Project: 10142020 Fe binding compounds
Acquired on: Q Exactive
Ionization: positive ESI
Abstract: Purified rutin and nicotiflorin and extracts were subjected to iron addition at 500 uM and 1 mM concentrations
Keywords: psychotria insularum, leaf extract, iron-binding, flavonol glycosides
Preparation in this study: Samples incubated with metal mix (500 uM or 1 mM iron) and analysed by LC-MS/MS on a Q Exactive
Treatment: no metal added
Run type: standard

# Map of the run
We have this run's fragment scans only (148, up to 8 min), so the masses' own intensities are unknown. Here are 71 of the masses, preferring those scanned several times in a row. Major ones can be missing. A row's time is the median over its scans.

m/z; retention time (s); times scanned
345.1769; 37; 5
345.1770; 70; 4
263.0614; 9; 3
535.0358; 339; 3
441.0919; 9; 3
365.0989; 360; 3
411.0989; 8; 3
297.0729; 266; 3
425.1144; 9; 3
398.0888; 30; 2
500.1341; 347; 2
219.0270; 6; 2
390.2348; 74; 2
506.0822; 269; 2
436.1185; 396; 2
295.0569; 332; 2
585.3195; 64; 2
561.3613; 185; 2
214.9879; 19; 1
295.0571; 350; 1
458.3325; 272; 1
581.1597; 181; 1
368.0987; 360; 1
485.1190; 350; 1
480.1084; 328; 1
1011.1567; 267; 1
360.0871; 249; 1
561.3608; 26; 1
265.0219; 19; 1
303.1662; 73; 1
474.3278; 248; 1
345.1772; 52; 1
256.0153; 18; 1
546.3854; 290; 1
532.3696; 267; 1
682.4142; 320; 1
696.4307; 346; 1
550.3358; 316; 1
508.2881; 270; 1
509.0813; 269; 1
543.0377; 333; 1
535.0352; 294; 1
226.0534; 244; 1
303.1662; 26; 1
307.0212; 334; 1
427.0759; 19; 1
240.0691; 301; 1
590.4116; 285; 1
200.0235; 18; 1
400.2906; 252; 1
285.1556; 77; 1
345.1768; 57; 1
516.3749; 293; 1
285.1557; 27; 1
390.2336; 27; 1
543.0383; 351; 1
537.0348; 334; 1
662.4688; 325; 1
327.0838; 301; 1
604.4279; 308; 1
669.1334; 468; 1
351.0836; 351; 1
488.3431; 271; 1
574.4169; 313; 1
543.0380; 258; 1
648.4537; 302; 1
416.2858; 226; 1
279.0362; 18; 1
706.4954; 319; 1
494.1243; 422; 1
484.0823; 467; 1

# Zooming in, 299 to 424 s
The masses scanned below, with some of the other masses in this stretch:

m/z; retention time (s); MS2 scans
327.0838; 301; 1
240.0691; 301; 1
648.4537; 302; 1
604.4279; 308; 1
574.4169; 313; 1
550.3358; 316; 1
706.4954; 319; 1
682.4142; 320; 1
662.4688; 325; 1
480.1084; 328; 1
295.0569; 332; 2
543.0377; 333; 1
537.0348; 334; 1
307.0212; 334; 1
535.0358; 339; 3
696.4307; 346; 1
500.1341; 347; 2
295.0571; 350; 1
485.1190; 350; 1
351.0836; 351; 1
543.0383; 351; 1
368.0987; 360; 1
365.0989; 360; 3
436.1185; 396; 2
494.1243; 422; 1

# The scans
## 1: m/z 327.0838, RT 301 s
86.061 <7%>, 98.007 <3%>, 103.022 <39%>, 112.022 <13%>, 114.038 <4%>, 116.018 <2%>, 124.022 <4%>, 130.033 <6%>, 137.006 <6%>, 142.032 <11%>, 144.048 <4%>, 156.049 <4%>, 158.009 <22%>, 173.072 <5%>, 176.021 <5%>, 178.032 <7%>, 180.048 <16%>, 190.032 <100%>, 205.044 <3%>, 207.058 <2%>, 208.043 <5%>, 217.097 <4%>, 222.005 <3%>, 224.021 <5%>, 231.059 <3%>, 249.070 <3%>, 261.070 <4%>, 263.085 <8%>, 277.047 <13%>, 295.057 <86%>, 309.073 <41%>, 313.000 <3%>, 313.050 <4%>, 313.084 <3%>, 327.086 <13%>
C14H19N2O3S2+; most likely C14H18N2O3S2 as [M+H]+. No structure assigned. (p = 1.00).
Structure candidates for C14H18N2O3S2 [M+H]+, most likely first: 20% COC(O)C1CSC(C2CSC(c3ccccc3O)=N2)N1 (in silico); 80% not listed
Peaks: 327.086 C14H19N2O3S2+ (precursor); 309.073 C14H17N2O2S2+; 295.057 C13H15N2O2S2+; 277.047 C13H13N2OS2+; 263.085 C13H15N2O2S+; 224.021 C10H10NOS2+; 208.043 C10H10NO2S+; 190.032 C10H8NOS+; 180.048 C9H10NOS+; 178.032 C9H8NOS+; 176.021 C6H10NOS2+; 173.072 C10H9N2O+; 158.009 C6H8NS2+; 142.032 C6H8NOS+; 137.006 C7H5OS+; 130.033 C5H8NOS+; 114.038 C5H8NS+; 112.022 C5H6NS+; 103.022 C4H7OS+; 86.061 C4H8NO+

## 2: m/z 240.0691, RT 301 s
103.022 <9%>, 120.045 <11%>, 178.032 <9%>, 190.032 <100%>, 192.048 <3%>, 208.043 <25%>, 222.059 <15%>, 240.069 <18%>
C11H14NO3S+; most likely C11H13NO3S as [M+H]+. No structure assigned. (p = 0.97).
Structure candidates for C11H13NO3S [M+H]+, most likely first: 9% COC(O)C1CSC(c2ccccc2O)=N1 (in silico); 4% COCC1(O)CSC(c2ccccc2O)=N1 (in silico); 3% COC1(CO)CSC(c2ccccc2O)=N1 (in silico); 3% COC1SC(c2ccccc2O)=NC1CO (in silico); 81% not listed
Peaks: 240.069 C11H14NO3S+ (precursor); 222.059 C11H12NO2S+; 208.043 C10H10NO2S+; 190.032 C10H8NOS+; 178.032 C9H8NOS+; 120.045 C7H6NO+; 103.022 C4H7OS+

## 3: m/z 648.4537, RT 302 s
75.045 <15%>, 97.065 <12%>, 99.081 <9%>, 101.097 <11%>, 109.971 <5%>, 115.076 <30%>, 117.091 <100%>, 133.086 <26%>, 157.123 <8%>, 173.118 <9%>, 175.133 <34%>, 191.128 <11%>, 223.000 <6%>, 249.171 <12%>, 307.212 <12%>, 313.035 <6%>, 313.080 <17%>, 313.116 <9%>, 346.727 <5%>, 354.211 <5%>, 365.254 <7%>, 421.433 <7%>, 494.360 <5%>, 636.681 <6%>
C30H66NO13+; most likely C30H62O13 as [M+NH4]+. No structure assigned. (p = 0.85).
Peaks: 307.212 C15H31O6+; 249.171 C12H25O5+; 191.128 C9H19O4+; 175.133 C9H19O3+; 173.118 C9H17O3+; 157.123 C9H17O2+; 133.086 C6H13O3+; 117.091 C6H13O2+; 115.076 C6H11O2+; 101.097 C6H13O+; 99.081 C6H11O+; 97.065 C6H9O+; 75.045 C3H7O2+

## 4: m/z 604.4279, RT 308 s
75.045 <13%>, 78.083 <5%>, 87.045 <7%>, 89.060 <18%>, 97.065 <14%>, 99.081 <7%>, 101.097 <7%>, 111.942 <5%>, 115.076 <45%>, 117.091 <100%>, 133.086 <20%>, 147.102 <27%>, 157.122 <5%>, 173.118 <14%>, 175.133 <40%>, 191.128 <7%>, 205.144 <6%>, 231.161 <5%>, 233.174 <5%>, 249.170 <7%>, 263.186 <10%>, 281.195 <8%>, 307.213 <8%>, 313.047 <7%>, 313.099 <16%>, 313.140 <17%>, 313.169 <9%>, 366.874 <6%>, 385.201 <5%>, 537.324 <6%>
C28H62NO12+; most likely C28H58O12 as [M+NH4]+. No structure assigned. (p = 0.89).
Peaks: 307.213 C15H31O6+; 263.186 C13H27O5+; 249.170 C12H25O5+; 205.144 C10H21O4+; 191.128 C9H19O4+; 175.133 C9H19O3+; 173.118 C9H17O3+; 157.122 C9H17O2+; 147.102 C7H15O3+; 133.086 C6H13O3+; 117.091 C6H13O2+; 115.076 C6H11O2+; 101.097 C6H13O+; 99.081 C6H11O+; 97.065 C6H9O+; 89.060 C4H9O2+; 87.045 C4H7O2+; 75.045 C3H7O2+

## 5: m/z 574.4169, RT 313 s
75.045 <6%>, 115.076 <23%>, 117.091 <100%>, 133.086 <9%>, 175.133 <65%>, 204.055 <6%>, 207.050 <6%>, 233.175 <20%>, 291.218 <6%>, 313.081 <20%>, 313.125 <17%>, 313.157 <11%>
C27H60NO11+; most likely C27H56O11 as [M+NH4]+. No structure assigned. (p = 0.94).
Structure candidates for C27H56O11 [M+NH4]+, most likely first: 7% CC(O)COC(C)COC(C)COC(C)COC(C)COC(C)COC(C)COC(C)COC(CO)CO (in silico); 7% CC(CO)OCC(C)OCC(C)OCC(C)OCC(C)OCC(C)OCC(C)OCCOCCOCCO (in silico); 86% not listed
Peaks: 291.218 C15H31O5+; 233.175 C12H25O4+; 207.050 C7H11O7+; 175.133 C9H19O3+; 133.086 C6H13O3+; 117.091 C6H13O2+; 115.076 C6H11O2+; 75.045 C3H7O2+

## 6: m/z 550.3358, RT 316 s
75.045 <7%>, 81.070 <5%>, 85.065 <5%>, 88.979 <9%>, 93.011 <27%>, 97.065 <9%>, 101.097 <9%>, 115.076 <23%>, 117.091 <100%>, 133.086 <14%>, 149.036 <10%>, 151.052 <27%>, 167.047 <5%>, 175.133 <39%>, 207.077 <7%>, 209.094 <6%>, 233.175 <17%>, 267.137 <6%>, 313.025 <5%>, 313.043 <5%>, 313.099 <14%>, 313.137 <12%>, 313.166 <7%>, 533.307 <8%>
By mass alone: 133.086 C6H13O3+, 101.097 C6H13O+, 97.065 C6H9O+, 75.045 C3H7O2+.

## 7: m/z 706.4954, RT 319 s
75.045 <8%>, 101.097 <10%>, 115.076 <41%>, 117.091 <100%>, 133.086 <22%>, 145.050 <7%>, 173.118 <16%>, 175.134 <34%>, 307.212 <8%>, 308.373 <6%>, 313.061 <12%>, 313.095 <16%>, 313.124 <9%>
Ion formula probably C33H72NO14+. (p = 0.66).
Peaks: 307.212 C15H31O6+; 175.134 C9H19O3+; 173.118 C9H17O3+; 145.050 C6H9O4+; 133.086 C6H13O3+; 117.091 C6H13O2+; 115.076 C6H11O2+; 101.097 C6H13O+; 75.045 C3H7O2+

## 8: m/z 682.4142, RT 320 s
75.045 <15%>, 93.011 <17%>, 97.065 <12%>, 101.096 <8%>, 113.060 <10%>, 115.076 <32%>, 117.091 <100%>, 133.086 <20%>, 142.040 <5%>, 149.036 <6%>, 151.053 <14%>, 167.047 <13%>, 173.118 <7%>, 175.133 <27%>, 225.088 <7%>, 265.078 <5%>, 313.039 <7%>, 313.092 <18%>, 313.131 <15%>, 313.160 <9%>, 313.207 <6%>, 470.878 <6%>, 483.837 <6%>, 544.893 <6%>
By mass alone: 173.118 C9H17O3+, 113.060 C6H9O2+, 97.065 C6H9O+, 75.045 C3H7O2+.

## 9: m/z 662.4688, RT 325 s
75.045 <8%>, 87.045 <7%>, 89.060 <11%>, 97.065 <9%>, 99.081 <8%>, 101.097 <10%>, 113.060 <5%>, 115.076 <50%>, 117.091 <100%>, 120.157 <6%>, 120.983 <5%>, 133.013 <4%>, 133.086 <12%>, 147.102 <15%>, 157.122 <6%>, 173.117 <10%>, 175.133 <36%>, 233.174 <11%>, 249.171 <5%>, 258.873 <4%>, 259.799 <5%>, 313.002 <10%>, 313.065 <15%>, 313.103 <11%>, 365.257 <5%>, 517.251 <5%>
C31H68NO13+; most likely C31H64O13 as [M+NH4]+. No structure assigned. (p = 0.80).
Peaks: 249.171 C12H25O5+; 233.174 C12H25O4+; 175.133 C9H19O3+; 173.117 C9H17O3+; 157.122 C9H17O2+; 147.102 C7H15O3+; 133.086 C6H13O3+; 133.013 C4H5O5+; 117.091 C6H13O2+; 115.076 C6H11O2+; 113.060 C6H9O2+; 101.097 C6H13O+; 99.081 C6H11O+; 97.065 C6H9O+; 89.060 C4H9O2+; 87.045 C4H7O2+; 75.045 C3H7O2+

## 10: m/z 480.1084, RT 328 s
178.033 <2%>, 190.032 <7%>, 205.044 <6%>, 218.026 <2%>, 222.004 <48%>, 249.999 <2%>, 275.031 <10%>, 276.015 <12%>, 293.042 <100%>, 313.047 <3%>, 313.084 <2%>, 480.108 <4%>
C21H26N3O4S3+; most likely C21H25N3O4S3 as [M+H]+. No structure assigned. (p = 0.96). Class: Carboxylic acids and derivatives.
Peaks: 480.108 C21H26N3O4S3+ (precursor); 293.042 C13H13N2O2S2+; 275.031 C13H11N2OS2+; 222.004 C10H8NOS2+; 205.044 C10H9N2OS+; 190.032 C10H8NOS+

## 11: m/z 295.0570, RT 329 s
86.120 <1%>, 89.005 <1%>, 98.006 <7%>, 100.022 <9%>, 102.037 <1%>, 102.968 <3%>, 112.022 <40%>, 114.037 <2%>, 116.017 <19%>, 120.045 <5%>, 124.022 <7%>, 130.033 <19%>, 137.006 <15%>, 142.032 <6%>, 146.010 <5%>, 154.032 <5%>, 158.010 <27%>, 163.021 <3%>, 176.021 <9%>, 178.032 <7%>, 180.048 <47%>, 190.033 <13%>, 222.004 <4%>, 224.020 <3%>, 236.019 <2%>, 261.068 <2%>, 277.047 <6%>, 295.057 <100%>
C13H15N2O2S2+; most likely C13H14N2O2S2 as [M+H]+. No structure assigned. (p = 0.98).
Peaks: 295.057 C13H15N2O2S2+ (precursor); 277.047 C13H13N2OS2+; 224.020 C10H10NOS2+; 222.004 C10H8NOS2+; 190.033 C10H8NOS+; 180.048 C9H10NOS+; 178.032 C9H8NOS+; 176.021 C6H10NOS2+; 163.021 C9H7OS+; 158.010 C6H8NS2+; 154.032 C7H8NOS+; 146.010 C5H8NS2+; 142.032 C6H8NOS+; 137.006 C7H5OS+; 130.033 C5H8NOS+; 124.022 C6H6NS+; 120.045 C7H6NO+; 116.017 C4H6NOS+; 114.037 C5H8NS+; 112.022 C5H6NS+; 102.968 C3H3S2+; 100.022 C4H6NS+; 98.006 C4H4NS+

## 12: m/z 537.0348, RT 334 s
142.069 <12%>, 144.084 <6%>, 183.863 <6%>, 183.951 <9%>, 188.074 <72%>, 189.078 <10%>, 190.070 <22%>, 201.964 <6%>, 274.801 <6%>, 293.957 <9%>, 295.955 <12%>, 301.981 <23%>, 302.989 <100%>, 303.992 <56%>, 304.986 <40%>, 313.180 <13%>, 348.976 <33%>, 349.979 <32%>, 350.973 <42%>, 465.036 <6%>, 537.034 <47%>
Likely inorganic or metal-containing ion. (p = 0.80)

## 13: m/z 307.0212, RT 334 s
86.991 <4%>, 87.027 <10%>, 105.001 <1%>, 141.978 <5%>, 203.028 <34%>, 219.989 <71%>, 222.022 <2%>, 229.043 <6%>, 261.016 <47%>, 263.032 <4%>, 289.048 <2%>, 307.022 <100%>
Tentatively O=C(O)C1CSC(c2csc(-c3ccccc3O)n2)=N1 (C13H10N2O3S2, [M+H]+). (p = 0.55).
Structure candidates for C13H10N2O3S2 [M+H]+, most likely first: 55% O=C(O)C1CSC(c2csc(-c3ccccc3O)n2)=N1; 6% C=COc1ccc2nc(C3=NC(C(=O)O)CS3)sc2c1; 3% O=C(O)C1CSC(C=Cc2nc3ccc(O)cc3s2)=N1; 36% not listed
Peaks: 307.022 C13H11N2O3S2+ (precursor); 263.032 C12H11N2OS2+; 261.016 C12H9N2OS2+; 229.043 C12H9N2OS+; 219.989 C10H6NOS2+; 203.028 C10H7N2OS+; 141.978 C5H4NS2+; 86.991 C3H3OS+

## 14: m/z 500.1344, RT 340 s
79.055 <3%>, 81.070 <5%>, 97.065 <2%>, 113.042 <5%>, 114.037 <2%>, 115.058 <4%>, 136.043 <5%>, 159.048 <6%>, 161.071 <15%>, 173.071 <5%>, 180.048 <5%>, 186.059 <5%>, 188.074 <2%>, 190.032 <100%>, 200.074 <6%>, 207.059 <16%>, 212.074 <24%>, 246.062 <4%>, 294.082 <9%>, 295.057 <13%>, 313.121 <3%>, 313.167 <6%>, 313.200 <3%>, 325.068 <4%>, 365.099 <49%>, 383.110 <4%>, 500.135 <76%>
C21H30N3O5S3+; most likely C21H29N3O5S3 as [M+H]+. No structure assigned. (p = 0.75).
Peaks: 500.135 C21H30N3O5S3+ (precursor); 383.110 C17H23N2O4S2+; 365.099 C17H21N2O3S2+; 295.057 C13H15N2O2S2+; 294.082 C14H16NO4S+; 212.074 C10H14NO2S+; 207.059 C10H11N2OS+; 200.074 C9H14NO2S+; 190.032 C10H8NOS+; 186.059 C8H12NO2S+; 180.048 C9H10NOS+; 173.071 C10H9N2O+; 161.071 C9H9N2O+; 159.048 C7H11O2S+; 136.043 C4H10NO2S+; 115.058 C6H11S+; 113.042 C6H9S+; 81.070 C6H9+

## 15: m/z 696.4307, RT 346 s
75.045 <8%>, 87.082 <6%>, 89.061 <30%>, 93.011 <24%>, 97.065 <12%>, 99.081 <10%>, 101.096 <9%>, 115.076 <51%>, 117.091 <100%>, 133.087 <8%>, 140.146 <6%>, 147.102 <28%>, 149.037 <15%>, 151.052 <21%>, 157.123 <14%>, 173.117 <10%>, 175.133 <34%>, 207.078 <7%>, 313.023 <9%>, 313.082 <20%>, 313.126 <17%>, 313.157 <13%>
By mass alone: 133.087 C6H13O3+, 99.081 C6H11O+, 97.065 C6H9O+, 89.061 C4H9O2+, 75.045 C3H7O2+.

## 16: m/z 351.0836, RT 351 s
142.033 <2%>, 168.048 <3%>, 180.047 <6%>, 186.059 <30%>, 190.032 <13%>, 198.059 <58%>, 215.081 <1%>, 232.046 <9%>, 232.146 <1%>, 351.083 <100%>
C16H19N2O3S2+; most likely C16H18N2O3S2 as [M+H]+. No structure assigned. (p = 0.76).
Peaks: 351.083 C16H19N2O3S2+ (precursor); 232.046 C9H14NO2S2+; 198.059 C9H12NO2S+; 190.032 C10H8NOS+; 186.059 C8H12NO2S+; 168.048 C8H10NOS+

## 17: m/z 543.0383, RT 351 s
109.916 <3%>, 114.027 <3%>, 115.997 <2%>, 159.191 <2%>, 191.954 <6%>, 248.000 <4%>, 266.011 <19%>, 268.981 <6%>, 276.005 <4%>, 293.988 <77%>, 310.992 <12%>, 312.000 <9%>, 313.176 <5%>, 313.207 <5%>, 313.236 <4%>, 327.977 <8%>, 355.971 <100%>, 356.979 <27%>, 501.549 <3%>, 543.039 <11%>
Likely inorganic or metal-containing ion. (p = 0.80)

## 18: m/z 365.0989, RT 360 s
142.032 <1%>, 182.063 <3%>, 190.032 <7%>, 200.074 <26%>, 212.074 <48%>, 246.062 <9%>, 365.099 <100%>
Ion formula probably C17H21N2O3S2+. (p = 0.80).
Peaks: 365.099 C17H21N2O3S2+ (precursor); 246.062 C10H16NO2S2+; 212.074 C10H14NO2S+; 200.074 C9H14NO2S+; 190.032 C10H8NOS+; 182.063 C9H12NOS+

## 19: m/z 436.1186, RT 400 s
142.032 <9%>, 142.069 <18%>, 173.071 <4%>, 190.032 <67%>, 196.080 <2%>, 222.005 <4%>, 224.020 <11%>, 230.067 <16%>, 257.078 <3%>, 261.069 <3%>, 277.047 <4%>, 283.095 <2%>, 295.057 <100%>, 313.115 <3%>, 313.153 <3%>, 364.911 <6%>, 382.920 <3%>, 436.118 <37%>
C20H26N3O2S3+; most likely C20H25N3O2S3 as [M+H]+. No structure assigned. (p = 0.73).
Structure candidates for C20H25N3O2S3 [M+H]+, most likely first: 13% C=CC1(C)CSC(CC(O)C2CSC(C3CSC(c4ccccc4O)=N3)N2)=N1 (in silico); 5% C=C1CSC(C(C)(C)C(O)C2CSC(C3CSC(c4ccccc4O)=N3)N2)=N1 (in silico); 82% not listed
Peaks: 436.118 C20H26N3O2S3+ (precursor); 295.057 C13H15N2O2S2+; 277.047 C13H13N2OS2+; 230.067 C10H16NOS2+; 224.020 C10H10NOS2+; 222.005 C10H8NOS2+; 190.032 C10H8NOS+; 142.069 C7H12NS+; 142.032 C6H8NOS+

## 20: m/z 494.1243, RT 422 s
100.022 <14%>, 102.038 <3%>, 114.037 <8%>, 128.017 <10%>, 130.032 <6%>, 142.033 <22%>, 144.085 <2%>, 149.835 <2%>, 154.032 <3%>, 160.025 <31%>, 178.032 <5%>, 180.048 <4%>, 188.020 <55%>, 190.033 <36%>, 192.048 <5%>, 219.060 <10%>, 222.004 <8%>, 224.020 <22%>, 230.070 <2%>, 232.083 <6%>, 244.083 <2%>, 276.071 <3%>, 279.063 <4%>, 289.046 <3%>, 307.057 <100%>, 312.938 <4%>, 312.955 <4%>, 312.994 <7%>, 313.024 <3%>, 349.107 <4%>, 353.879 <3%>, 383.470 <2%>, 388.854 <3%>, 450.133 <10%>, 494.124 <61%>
C22H28N3O4S3+; most likely C22H27N3O4S3 as [M+H]+. No structure assigned. (p = 0.81).
Structure candidates for C22H27N3O4S3 [M+H]+, most likely first: 7% CC1(C(=O)O)CSC(C(C)(C)C(O)C2CSC(C3CSC(c4ccccc4C=O)=N3)N2)=N1 (in silico); 3% CN1C(C(=O)C(C)(C)C2=NC(C)(C(=O)O)CS2)CSC1C1CSC(c2ccccc2O)=N1 (in silico); 90% not listed
Peaks: 494.124 C22H28N3O4S3+ (precursor); 307.057 C14H15N2O2S2+; 232.083 C10H18NOS2+; 224.020 C10H10NOS2+; 222.004 C10H8NOS2+; 219.060 C11H11N2OS+; 192.048 C10H10NOS+; 190.033 C10H8NOS+; 188.020 C7H10NOS2+; 180.048 C9H10NOS+; 178.032 C9H8NOS+; 160.025 C6H10NS2+; 142.033 C6H8NOS+; 130.032 C5H8NOS+; 128.017 C5H6NOS+; 114.037 C5H8NS+; 100.022 C4H6NS+

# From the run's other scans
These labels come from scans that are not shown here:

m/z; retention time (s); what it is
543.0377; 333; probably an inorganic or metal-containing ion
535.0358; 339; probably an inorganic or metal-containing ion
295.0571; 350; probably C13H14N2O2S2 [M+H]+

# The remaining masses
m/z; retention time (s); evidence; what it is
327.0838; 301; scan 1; probably C14H18N2O3S2 [M+H]+
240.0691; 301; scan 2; probably C11H13NO3S [M+H]+
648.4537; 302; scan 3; probably C30H62O13 [M+NH4]+
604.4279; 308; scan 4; probably C28H58O12 [M+NH4]+
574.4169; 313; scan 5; probably C27H56O11 [M+NH4]+
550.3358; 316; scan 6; unknown
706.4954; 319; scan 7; tentatively C33H72NO14+
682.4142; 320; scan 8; unknown
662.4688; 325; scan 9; probably C31H64O13 [M+NH4]+
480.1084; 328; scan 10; probably C21H25N3O4S3 [M+H]+
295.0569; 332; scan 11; probably C13H14N2O2S2 [M+H]+
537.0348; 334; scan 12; probably an inorganic or metal-containing ion
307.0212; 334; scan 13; tentatively O=C(O)C1CSC(c2csc(-c3ccccc3O)n2)=N1, C13H10N2O3S2 [M+H]+
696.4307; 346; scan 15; unknown
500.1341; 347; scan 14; probably C21H29N3O5S3 [M+H]+
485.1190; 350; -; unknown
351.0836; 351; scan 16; probably C16H18N2O3S2 [M+H]+
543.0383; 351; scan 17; probably an inorganic or metal-containing ion
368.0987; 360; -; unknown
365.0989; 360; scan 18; tentatively C17H21N2O3S2+
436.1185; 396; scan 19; probably C20H25N3O2S3 [M+H]+
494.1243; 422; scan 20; probably C22H27N3O4S3 [M+H]+